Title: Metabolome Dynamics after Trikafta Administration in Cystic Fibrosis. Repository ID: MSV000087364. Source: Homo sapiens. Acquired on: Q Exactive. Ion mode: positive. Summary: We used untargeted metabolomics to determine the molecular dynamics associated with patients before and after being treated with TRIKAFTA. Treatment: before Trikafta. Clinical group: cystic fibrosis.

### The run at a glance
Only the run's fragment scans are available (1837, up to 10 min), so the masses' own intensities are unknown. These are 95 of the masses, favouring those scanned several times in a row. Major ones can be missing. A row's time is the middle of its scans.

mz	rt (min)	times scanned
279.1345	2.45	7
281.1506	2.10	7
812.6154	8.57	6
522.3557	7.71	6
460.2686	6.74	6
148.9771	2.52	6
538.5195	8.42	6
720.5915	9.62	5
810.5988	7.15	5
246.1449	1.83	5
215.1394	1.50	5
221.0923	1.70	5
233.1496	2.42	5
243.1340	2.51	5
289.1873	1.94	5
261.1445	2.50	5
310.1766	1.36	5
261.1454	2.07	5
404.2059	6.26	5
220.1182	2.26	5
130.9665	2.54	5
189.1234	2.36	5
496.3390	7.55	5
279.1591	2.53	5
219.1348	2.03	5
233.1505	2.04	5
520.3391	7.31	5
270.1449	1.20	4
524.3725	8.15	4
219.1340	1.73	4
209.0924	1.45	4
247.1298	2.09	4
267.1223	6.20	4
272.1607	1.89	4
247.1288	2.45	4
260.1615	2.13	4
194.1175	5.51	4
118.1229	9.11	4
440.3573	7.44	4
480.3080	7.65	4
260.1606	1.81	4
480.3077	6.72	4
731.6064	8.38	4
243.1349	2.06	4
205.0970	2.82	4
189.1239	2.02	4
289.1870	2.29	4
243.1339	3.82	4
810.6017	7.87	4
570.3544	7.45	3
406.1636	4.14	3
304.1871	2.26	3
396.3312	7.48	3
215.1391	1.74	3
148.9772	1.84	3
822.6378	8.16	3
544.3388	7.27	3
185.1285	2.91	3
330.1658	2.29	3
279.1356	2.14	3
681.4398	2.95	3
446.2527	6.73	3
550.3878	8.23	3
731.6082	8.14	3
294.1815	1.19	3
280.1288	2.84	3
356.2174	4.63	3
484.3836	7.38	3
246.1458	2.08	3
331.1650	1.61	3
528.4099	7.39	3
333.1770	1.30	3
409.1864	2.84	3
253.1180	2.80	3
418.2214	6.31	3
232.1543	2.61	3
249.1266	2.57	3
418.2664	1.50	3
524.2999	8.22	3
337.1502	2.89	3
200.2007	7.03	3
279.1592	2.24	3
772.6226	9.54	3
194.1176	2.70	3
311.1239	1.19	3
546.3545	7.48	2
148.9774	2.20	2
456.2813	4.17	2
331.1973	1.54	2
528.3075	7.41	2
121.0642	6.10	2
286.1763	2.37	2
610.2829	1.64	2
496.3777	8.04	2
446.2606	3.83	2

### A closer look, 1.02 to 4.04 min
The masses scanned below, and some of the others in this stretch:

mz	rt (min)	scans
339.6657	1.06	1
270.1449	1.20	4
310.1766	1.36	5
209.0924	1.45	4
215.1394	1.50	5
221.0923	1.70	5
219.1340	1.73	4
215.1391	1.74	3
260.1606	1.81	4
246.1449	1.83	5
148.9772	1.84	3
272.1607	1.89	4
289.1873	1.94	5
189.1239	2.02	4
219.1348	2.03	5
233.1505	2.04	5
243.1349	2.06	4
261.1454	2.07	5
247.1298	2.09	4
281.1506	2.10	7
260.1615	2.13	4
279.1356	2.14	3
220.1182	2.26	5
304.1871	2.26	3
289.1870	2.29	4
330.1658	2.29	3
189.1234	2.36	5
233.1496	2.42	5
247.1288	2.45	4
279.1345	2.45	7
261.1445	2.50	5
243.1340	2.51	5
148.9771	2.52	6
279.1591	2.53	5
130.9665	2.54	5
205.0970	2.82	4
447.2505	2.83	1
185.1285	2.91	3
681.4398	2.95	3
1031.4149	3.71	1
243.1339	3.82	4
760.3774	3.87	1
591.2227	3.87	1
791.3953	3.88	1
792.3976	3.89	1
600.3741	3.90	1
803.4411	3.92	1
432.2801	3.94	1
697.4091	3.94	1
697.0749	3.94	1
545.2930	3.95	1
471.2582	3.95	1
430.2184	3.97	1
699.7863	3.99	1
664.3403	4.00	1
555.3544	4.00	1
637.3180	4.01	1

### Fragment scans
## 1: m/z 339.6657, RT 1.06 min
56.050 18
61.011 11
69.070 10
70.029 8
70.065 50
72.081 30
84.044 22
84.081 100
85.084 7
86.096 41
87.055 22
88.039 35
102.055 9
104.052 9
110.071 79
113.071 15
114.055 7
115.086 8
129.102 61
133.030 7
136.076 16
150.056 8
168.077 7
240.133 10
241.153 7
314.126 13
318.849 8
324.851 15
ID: By mass alone: 136.076 C8H10NO+, 115.086 C5H11N2O+, 114.055 C5H8NO2+, 113.071 C5H9N2O+, 102.055 C4H8NO2+, 88.039 C3H6NO2+, 87.055 C3H7N2O+, 86.096 C5H12N+, 84.081 C5H10N+, 84.044 C4H6NO+, 72.081 C4H10N+, 70.065 C4H8N+, 70.029 C3H4NO+, 69.070 C5H9+, 56.050 C3H6N+. Commonly read as 136.076 (tyrosine immonium), 86.096 (leucine or isoleucine immonium), 84.081 (lysine or pipecolate immonium), though other structures fit.

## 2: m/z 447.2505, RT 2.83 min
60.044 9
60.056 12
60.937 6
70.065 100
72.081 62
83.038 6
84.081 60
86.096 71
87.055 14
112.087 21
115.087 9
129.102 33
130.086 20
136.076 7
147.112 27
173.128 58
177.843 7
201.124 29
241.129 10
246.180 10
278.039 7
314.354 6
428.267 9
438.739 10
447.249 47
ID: By mass alone: 147.112 C6H15N2O2+, 129.102 C6H13N2O+, 115.087 C5H11N2O+, 87.055 C3H7N2O+, 86.096 C5H12N+, 84.081 C5H10N+, 72.081 C4H10N+, 70.065 C4H8N+, 60.044 C2H6NO+. Commonly read as 86.096 (leucine or isoleucine immonium), 84.081 (lysine or pipecolate immonium), 70.065 (proline immonium), though other structures fit.

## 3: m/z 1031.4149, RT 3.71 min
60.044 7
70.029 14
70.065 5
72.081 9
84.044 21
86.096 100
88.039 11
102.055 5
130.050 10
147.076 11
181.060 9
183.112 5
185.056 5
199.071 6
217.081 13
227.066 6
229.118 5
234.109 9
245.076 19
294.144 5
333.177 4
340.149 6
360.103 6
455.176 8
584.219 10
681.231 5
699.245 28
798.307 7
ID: By mass alone: 147.076 C5H11N2O3+, 130.050 C5H8NO3+, 88.039 C3H6NO2+, 86.096 C5H12N+, 84.044 C4H6NO+, 72.081 C4H10N+, 70.065 C4H8N+, 70.029 C3H4NO+, 60.044 C2H6NO+. Commonly read as 86.096 (leucine or isoleucine immonium), 84.044 (glutamate or glutamine fragment), though other structures fit.

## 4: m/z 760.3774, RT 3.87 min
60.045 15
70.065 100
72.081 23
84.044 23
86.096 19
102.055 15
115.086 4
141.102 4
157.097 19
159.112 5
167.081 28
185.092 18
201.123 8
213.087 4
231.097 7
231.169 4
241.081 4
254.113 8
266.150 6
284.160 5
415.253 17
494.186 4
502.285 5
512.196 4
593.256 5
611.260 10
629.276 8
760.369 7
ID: Best ion formula, uncertain: C32H54N7O14+. The call may need more than this one scan. (p = 0.58).
Fragment ions:
- 760.369 = C32H54N7O14+ (precursor)
- 266.150 = C13H20N3O3+
- 231.097 = C9H15N2O5+
- 201.123 = C9H17N2O3+
- 185.092 = C8H13N2O3+
- 167.081 = C8H11N2O2+
- 159.112 = C7H15N2O2+
- 157.097 = C7H13N2O2+
- 141.102 = C7H13N2O+
- 115.086 = C5H11N2O+
- 102.055 = C4H8NO2+
- 86.096 = C5H12N+
- 84.044 = C4H6NO+
- 72.081 = C4H10N+
- 70.065 = C4H8N+
- 60.045 = C2H6NO+

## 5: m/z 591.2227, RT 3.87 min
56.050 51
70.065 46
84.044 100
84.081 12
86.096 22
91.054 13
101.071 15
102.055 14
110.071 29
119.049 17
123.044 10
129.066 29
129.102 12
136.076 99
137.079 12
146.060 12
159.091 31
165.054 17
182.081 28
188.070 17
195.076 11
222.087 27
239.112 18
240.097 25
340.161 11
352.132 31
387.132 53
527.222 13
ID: Likely formula C26H34N6O8S ([M+H]+, ion C26H35N6O8S+). (p = 0.85).
Ranked candidates for C26H34N6O8S [M+H]+:
- CS(=O)CCC(NC(=O)C(CCC(N)=O)NC(=O)C1CCC(=O)N1)C(=O)NC(Cc1c[nH]c2ccccc12)C(=O)O (in silico) 0.17
- none of these 0.83
Fragment ions:
- 527.222 = C25H31N6O7+ loss of CH4OS
- 340.161 = C14H22N5O5+
- 239.112 = C9H19O7+
- 222.087 = C10H12N3O3+
- 195.076 = C9H11N2O3+
- 188.070 = C11H10NO2+
- 182.081 = C9H12NO3+
- 159.091 = C10H11N2+
- 146.060 = C9H8NO+
- 136.076 = C8H10NO+
- 129.102 = C6H13N2O+
- 129.066 = C5H9N2O2+
- 123.044 = C7H7O2+
- 119.049 = C8H7O+
- 110.071 = C5H8N3+
- 102.055 = C4H8NO2+
- 101.071 = C4H9N2O+
- 91.054 = C7H7+
- 86.096 = C5H12N+
- 84.081 = C5H10N+
- 84.044 = C4H6NO+
- 70.065 = C4H8N+
- 56.050 = C3H6N+

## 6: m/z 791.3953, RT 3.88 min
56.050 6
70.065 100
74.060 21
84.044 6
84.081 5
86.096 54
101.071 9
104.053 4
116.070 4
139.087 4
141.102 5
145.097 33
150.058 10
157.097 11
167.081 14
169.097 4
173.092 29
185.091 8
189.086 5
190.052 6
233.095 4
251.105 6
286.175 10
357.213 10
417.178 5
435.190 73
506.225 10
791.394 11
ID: Likely formula C33H58N8O12S ([M+H]+, ion C33H59N8O12S+). (p = 0.89).
Fragment ions:
- 791.394 = C33H59N8O12S+ (precursor)
- 286.175 = C13H24N3O4+
- 190.052 = C7H12NO3S+
- 189.086 = C7H13N2O4+
- 173.092 = C7H13N2O3+
- 157.097 = C7H13N2O2+
- 150.058 = C5H12NO2S+
- 145.097 = C6H13N2O2+
- 141.102 = C7H13N2O+
- 116.070 = C5H10NO2+
- 104.053 = C4H10NS+
- 101.071 = C4H9N2O+
- 86.096 = C5H12N+
- 84.081 = C5H10N+
- 84.044 = C4H6NO+
- 74.060 = C3H8NO+
- 70.065 = C4H8N+
- 56.050 = C3H6N+

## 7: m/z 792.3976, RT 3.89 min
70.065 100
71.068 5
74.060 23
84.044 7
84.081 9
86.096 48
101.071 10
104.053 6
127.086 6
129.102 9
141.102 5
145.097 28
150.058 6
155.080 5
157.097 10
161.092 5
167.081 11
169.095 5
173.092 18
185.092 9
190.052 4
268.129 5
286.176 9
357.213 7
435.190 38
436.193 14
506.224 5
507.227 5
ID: Likely formula C33H58N8O12S ([M+H]+, ion C33H59N8O12S+). What was isolated is the M+1 isotope of that ion. (p = 0.71)

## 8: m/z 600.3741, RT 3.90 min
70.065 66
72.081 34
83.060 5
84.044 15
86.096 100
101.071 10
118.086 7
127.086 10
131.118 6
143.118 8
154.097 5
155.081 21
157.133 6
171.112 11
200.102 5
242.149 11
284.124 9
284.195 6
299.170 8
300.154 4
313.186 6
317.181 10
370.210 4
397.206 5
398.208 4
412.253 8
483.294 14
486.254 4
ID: Best ion formula, uncertain: C27H50N7O8+. A better scan would help confirm this. (p = 0.72).
Fragment ions:
- 486.254 = C21H36N5O8+
- 317.181 = C13H25N4O5+
- 300.154 = C13H22N3O5+
- 242.149 = C11H20N3O3+
- 200.102 = C8H14N3O3+
- 171.112 = C8H15N2O2+
- 157.133 = C8H17N2O+
- 155.081 = C7H11N2O2+
- 154.097 = C7H12N3O+
- 143.118 = C7H15N2O+
- 131.118 = C6H15N2O+
- 127.086 = C6H11N2O+
- 118.086 = C5H12NO2+
- 101.071 = C4H9N2O+
- 86.096 = C5H12N+
- 84.044 = C4H6NO+
- 83.060 = C4H7N2+
- 72.081 = C4H10N+
- 70.065 = C4H8N+

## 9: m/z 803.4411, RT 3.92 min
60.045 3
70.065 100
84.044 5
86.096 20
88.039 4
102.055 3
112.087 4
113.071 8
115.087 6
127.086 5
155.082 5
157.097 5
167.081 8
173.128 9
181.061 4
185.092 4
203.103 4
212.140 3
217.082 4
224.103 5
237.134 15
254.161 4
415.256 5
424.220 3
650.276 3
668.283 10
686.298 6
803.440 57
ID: Best ion formula, uncertain: C37H59N10O10+. (p = 0.62). Likely class: Polypeptides.
Fragment ions:
- 803.440 = C37H59N10O10+ (precursor)
- 224.103 = C10H14N3O3+
- 173.128 = C8H17N2O2+
- 167.081 = C8H11N2O2+
- 157.097 = C7H13N2O2+
- 155.082 = C7H11N2O2+
- 127.086 = C6H11N2O+
- 115.087 = C5H11N2O+
- 113.071 = C5H9N2O+
- 112.087 = C5H10N3+
- 86.096 = C5H12N+
- 84.044 = C4H6NO+
- 70.065 = C4H8N+

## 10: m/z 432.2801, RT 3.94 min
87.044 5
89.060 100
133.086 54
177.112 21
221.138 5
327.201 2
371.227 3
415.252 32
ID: Likely Nonaethylene glycol, OCCOCCOCCOCCOCCOCCOCCOCCOCCO (C18H38O10, [M+NH4]+). (p = 0.88).
Ranked candidates for C18H38O10 [M+NH4]+:
- Nonaethylene glycol, OCCOCCOCCOCCOCCOCCOCCOCCOCCO 0.88
- none of these 0.12
Fragment ions:
- 415.252 = C18H39O10+ loss of NH3
- 221.138 = C10H21O5+ (piece *CCOCCOCCOCCOCCO)
- 177.112 = C8H17O4+ (piece *CCOCCOCCOCCO)
- 133.086 = C6H13O3+ (piece *CCOCCOCCO)
- 89.060 = C4H9O2+ (piece *CCOCCO)
- 87.044 = C4H7O2+

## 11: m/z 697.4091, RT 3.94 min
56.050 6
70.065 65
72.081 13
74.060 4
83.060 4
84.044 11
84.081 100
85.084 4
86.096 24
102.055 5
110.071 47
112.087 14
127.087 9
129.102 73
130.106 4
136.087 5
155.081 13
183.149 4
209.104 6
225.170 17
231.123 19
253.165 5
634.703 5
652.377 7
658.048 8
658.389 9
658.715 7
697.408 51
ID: By mass alone: 127.087 C6H11N2O+, 102.055 C4H8NO2+, 86.096 C5H12N+, 84.081 C5H10N+, 84.044 C4H6NO+, 72.081 C4H10N+, 70.065 C4H8N+, 56.050 C3H6N+. Commonly read as 86.096 (leucine or isoleucine immonium), 84.081 (lysine or pipecolate immonium), 70.065 (proline immonium), though other structures fit.

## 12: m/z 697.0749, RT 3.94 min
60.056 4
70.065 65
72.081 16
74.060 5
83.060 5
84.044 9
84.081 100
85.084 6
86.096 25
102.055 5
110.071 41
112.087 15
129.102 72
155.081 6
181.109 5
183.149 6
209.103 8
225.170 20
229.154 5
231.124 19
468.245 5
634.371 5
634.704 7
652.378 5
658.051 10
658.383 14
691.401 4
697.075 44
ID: By mass alone: 102.055 C4H8NO2+, 86.096 C5H12N+, 84.081 C5H10N+, 84.044 C4H6NO+, 83.060 C4H7N2+, 74.060 C3H8NO+, 72.081 C4H10N+, 70.065 C4H8N+. Commonly read as 86.096 (leucine or isoleucine immonium), 84.081 (lysine or pipecolate immonium), 70.065 (proline immonium), though other structures fit.

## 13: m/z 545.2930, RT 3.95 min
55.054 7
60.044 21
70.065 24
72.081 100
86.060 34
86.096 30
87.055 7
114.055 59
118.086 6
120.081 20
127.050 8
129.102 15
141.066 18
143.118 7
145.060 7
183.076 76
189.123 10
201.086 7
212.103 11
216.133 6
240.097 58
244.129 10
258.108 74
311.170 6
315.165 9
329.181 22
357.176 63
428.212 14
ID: Likely formula C23H40N6O9 ([M+H]+, ion C23H41N6O9+). (p = 0.89). Likely class: Polypeptides.
Ranked candidates for C23H40N6O9 [M+H]+:
- CC(=O)NC(C)C(=O)NC(CO)C(=O)NCC(=O)NC(C(=O)NC(C)C(=O)NC(C(=O)O)C(C)C)C(C)C (in silico) 0.18
- none of these 0.82
Fragment ions:
- 428.212 = C18H30N5O7+
- 357.176 = C15H25N4O6+
- 258.108 = C10H16N3O5+
- 244.129 = C10H18N3O4+
- 240.097 = C10H14N3O4+
- 216.133 = C9H18N3O3+
- 212.103 = C9H14N3O3+
- 201.086 = C8H13N2O4+
- 189.123 = C8H17N2O3+
- 183.076 = C8H11N2O3+
- 145.060 = C5H9N2O3+
- 143.118 = C7H15N2O+
- 141.066 = C6H9N2O2+
- 129.102 = C6H13N2O+
- 127.050 = C5H7N2O2+
- 120.081 = C8H10N+
- 118.086 = C5H12NO2+
- 114.055 = C5H8NO2+
- 87.055 = C3H7N2O+
- 86.096 = C5H12N+
- 86.060 = C4H8NO+
- 72.081 = C4H10N+
- 70.065 = C4H8N+
- 60.044 = C2H6NO+
- 55.054 = C4H7+

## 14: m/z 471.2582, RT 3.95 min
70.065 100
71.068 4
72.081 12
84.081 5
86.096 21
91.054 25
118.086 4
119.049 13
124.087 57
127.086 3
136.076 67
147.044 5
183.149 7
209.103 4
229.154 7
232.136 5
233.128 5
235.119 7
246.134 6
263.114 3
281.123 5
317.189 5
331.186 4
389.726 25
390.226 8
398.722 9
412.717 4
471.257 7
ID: By mass alone: 91.054 C7H7+, 86.096 C5H12N+, 72.081 C4H10N+, 70.065 C4H8N+. Commonly read as 91.054 (benzyl or tropylium), 86.096 (leucine or isoleucine immonium), 70.065 (proline immonium), though other structures fit.

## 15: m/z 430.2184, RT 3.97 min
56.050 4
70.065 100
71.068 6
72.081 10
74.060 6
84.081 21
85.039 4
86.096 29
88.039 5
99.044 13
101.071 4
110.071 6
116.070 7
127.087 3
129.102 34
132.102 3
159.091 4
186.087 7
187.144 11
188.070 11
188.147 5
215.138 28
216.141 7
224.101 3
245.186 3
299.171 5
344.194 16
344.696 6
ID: By mass alone: 116.070 C5H10NO2+, 88.039 C3H6NO2+, 86.096 C5H12N+, 84.081 C5H10N+, 74.060 C3H8NO+, 72.081 C4H10N+, 70.065 C4H8N+. Commonly read as 86.096 (leucine or isoleucine immonium), 84.081 (lysine or pipecolate immonium), 70.065 (proline immonium), though other structures fit. Candidate ion formulas, none certain: C19H32N3O8+ 0.19.

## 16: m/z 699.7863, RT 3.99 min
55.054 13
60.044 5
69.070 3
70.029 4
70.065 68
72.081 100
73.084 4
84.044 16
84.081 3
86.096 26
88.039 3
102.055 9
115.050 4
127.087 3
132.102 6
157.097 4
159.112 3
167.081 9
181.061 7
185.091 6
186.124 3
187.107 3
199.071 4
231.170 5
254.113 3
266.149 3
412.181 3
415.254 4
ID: By mass alone: 132.102 C6H14NO2+, 102.055 C4H8NO2+, 86.096 C5H12N+, 84.044 C4H6NO+, 72.081 C4H10N+, 70.065 C4H8N+, 55.054 C4H7+. Commonly read as 86.096 (leucine or isoleucine immonium), 84.044 (glutamate or glutamine fragment), 70.065 (proline immonium), though other structures fit.

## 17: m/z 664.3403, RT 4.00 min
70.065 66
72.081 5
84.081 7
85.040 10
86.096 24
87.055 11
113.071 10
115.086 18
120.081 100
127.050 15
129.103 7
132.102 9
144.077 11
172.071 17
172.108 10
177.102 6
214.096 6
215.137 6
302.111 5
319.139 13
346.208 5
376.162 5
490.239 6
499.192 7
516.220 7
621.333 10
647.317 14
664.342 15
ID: By mass alone: 172.071 C6H10N3O3+, 129.103 C6H13N2O+, 127.050 C5H7N2O2+, 120.081 C8H10N+, 115.086 C5H11N2O+, 113.071 C5H9N2O+, 87.055 C3H7N2O+, 86.096 C5H12N+, 85.040 C3H5N2O+, 84.081 C5H10N+, 72.081 C4H10N+, 70.065 C4H8N+. Commonly read as 120.081 (phenylalanine immonium), 86.096 (leucine or isoleucine immonium), 70.065 (proline immonium), though other structures fit. Candidate ion formulas, none certain: C33H50N3O11+ 0.10.

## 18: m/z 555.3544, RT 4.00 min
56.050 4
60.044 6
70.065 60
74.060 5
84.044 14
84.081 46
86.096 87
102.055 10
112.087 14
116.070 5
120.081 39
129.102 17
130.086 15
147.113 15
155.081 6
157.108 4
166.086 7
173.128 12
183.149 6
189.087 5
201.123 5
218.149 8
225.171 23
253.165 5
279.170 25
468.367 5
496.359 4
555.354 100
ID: By mass alone: 147.113 C6H15N2O2+, 120.081 C8H10N+, 116.070 C5H10NO2+, 102.055 C4H8NO2+, 86.096 C5H12N+, 84.081 C5H10N+, 84.044 C4H6NO+, 74.060 C3H8NO+, 70.065 C4H8N+, 60.044 C2H6NO+. Commonly read as 120.081 (phenylalanine immonium), 86.096 (leucine or isoleucine immonium), 84.081 (lysine or pipecolate immonium), though other structures fit.

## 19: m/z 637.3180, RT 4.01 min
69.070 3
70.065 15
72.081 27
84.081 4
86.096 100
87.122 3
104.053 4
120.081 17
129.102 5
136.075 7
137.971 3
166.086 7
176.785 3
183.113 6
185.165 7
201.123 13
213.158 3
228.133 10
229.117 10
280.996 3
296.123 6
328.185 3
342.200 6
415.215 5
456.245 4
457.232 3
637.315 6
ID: By mass alone: 120.081 C8H10N+, 86.096 C5H12N+, 72.081 C4H10N+, 70.065 C4H8N+. Commonly read as 120.081 (phenylalanine immonium), 86.096 (leucine or isoleucine immonium), though other structures fit. Candidate ion formulas, none certain: C28H49N2O14+ 0.11.

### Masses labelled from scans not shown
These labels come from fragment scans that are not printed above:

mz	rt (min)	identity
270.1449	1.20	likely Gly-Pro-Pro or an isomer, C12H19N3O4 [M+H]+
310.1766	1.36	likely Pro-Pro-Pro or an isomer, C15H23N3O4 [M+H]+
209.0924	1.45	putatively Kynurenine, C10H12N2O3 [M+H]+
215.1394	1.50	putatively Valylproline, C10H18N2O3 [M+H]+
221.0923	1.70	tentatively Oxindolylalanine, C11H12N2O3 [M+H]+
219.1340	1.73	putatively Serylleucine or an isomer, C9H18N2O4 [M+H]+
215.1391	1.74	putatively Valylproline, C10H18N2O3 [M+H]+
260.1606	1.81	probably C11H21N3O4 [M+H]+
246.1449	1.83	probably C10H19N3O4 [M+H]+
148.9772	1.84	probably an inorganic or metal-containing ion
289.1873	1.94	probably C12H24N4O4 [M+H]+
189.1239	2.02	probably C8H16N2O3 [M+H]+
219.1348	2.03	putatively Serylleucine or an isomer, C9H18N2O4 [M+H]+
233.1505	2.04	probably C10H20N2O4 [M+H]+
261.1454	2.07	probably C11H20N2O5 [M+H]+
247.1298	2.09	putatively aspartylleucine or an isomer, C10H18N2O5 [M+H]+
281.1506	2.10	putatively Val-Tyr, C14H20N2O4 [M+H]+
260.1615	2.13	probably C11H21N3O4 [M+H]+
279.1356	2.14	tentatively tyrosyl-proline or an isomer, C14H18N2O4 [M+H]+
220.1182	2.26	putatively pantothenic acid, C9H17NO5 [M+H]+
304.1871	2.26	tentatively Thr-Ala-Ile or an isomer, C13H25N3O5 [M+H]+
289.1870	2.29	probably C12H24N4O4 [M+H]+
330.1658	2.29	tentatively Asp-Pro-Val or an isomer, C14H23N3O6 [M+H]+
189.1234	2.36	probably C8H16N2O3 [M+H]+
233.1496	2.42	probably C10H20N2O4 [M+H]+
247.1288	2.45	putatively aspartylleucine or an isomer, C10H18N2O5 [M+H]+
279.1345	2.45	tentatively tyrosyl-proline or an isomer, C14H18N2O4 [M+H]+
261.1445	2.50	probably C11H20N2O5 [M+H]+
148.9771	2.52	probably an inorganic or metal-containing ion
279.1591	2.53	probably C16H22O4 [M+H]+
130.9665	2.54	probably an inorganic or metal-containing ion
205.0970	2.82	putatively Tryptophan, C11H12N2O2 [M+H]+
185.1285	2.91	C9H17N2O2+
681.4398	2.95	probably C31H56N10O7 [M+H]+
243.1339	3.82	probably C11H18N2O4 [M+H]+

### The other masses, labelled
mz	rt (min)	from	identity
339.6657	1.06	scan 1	no label
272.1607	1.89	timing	probably [M+H-NH3]+ of the molecule that gives 289.1873 (C12H24N4O4)
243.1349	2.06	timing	probably [M+H-NH3]+ of the molecule that gives 260.1615 (C11H21N3O4)
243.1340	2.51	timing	probably [M+H-H2O]+ of the molecule that gives 261.1445 (C11H20N2O5)
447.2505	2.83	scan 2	no label
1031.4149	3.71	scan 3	no label
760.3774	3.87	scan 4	tentatively C32H54N7O14+
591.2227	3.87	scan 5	probably C26H34N6O8S [M+H]+
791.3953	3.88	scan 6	probably C33H58N8O12S [M+H]+
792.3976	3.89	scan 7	perhaps an isotope peak of C33H59N8O12S+
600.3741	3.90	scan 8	tentatively C27H50N7O8+
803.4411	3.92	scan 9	tentatively C37H59N10O10+
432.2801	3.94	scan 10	likely Nonaethylene glycol, C18H38O10 [M+NH4]+, usually a lab contaminant
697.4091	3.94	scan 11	no label
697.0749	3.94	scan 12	no label
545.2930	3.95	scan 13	probably C23H40N6O9 [M+H]+
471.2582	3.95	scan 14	no label
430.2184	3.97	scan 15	no label
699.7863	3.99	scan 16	no label
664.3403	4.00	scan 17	no label
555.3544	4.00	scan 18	no label
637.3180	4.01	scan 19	no label

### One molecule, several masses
- At 1.94 min, 2 masses probably come from one molecule, C12H24N4O4: 289.1873 [M+H]+ and 272.1607 [M+H-NH3]+.
- At 2.13 min, 2 masses probably come from one molecule, C11H21N3O4: 260.1615 [M+H]+ and 243.1349 [M+H-NH3]+.
- At 2.50 min, 2 masses probably come from one molecule, C11H20N2O5: 261.1445 [M+H]+ and 243.1340 [M+H-H2O]+.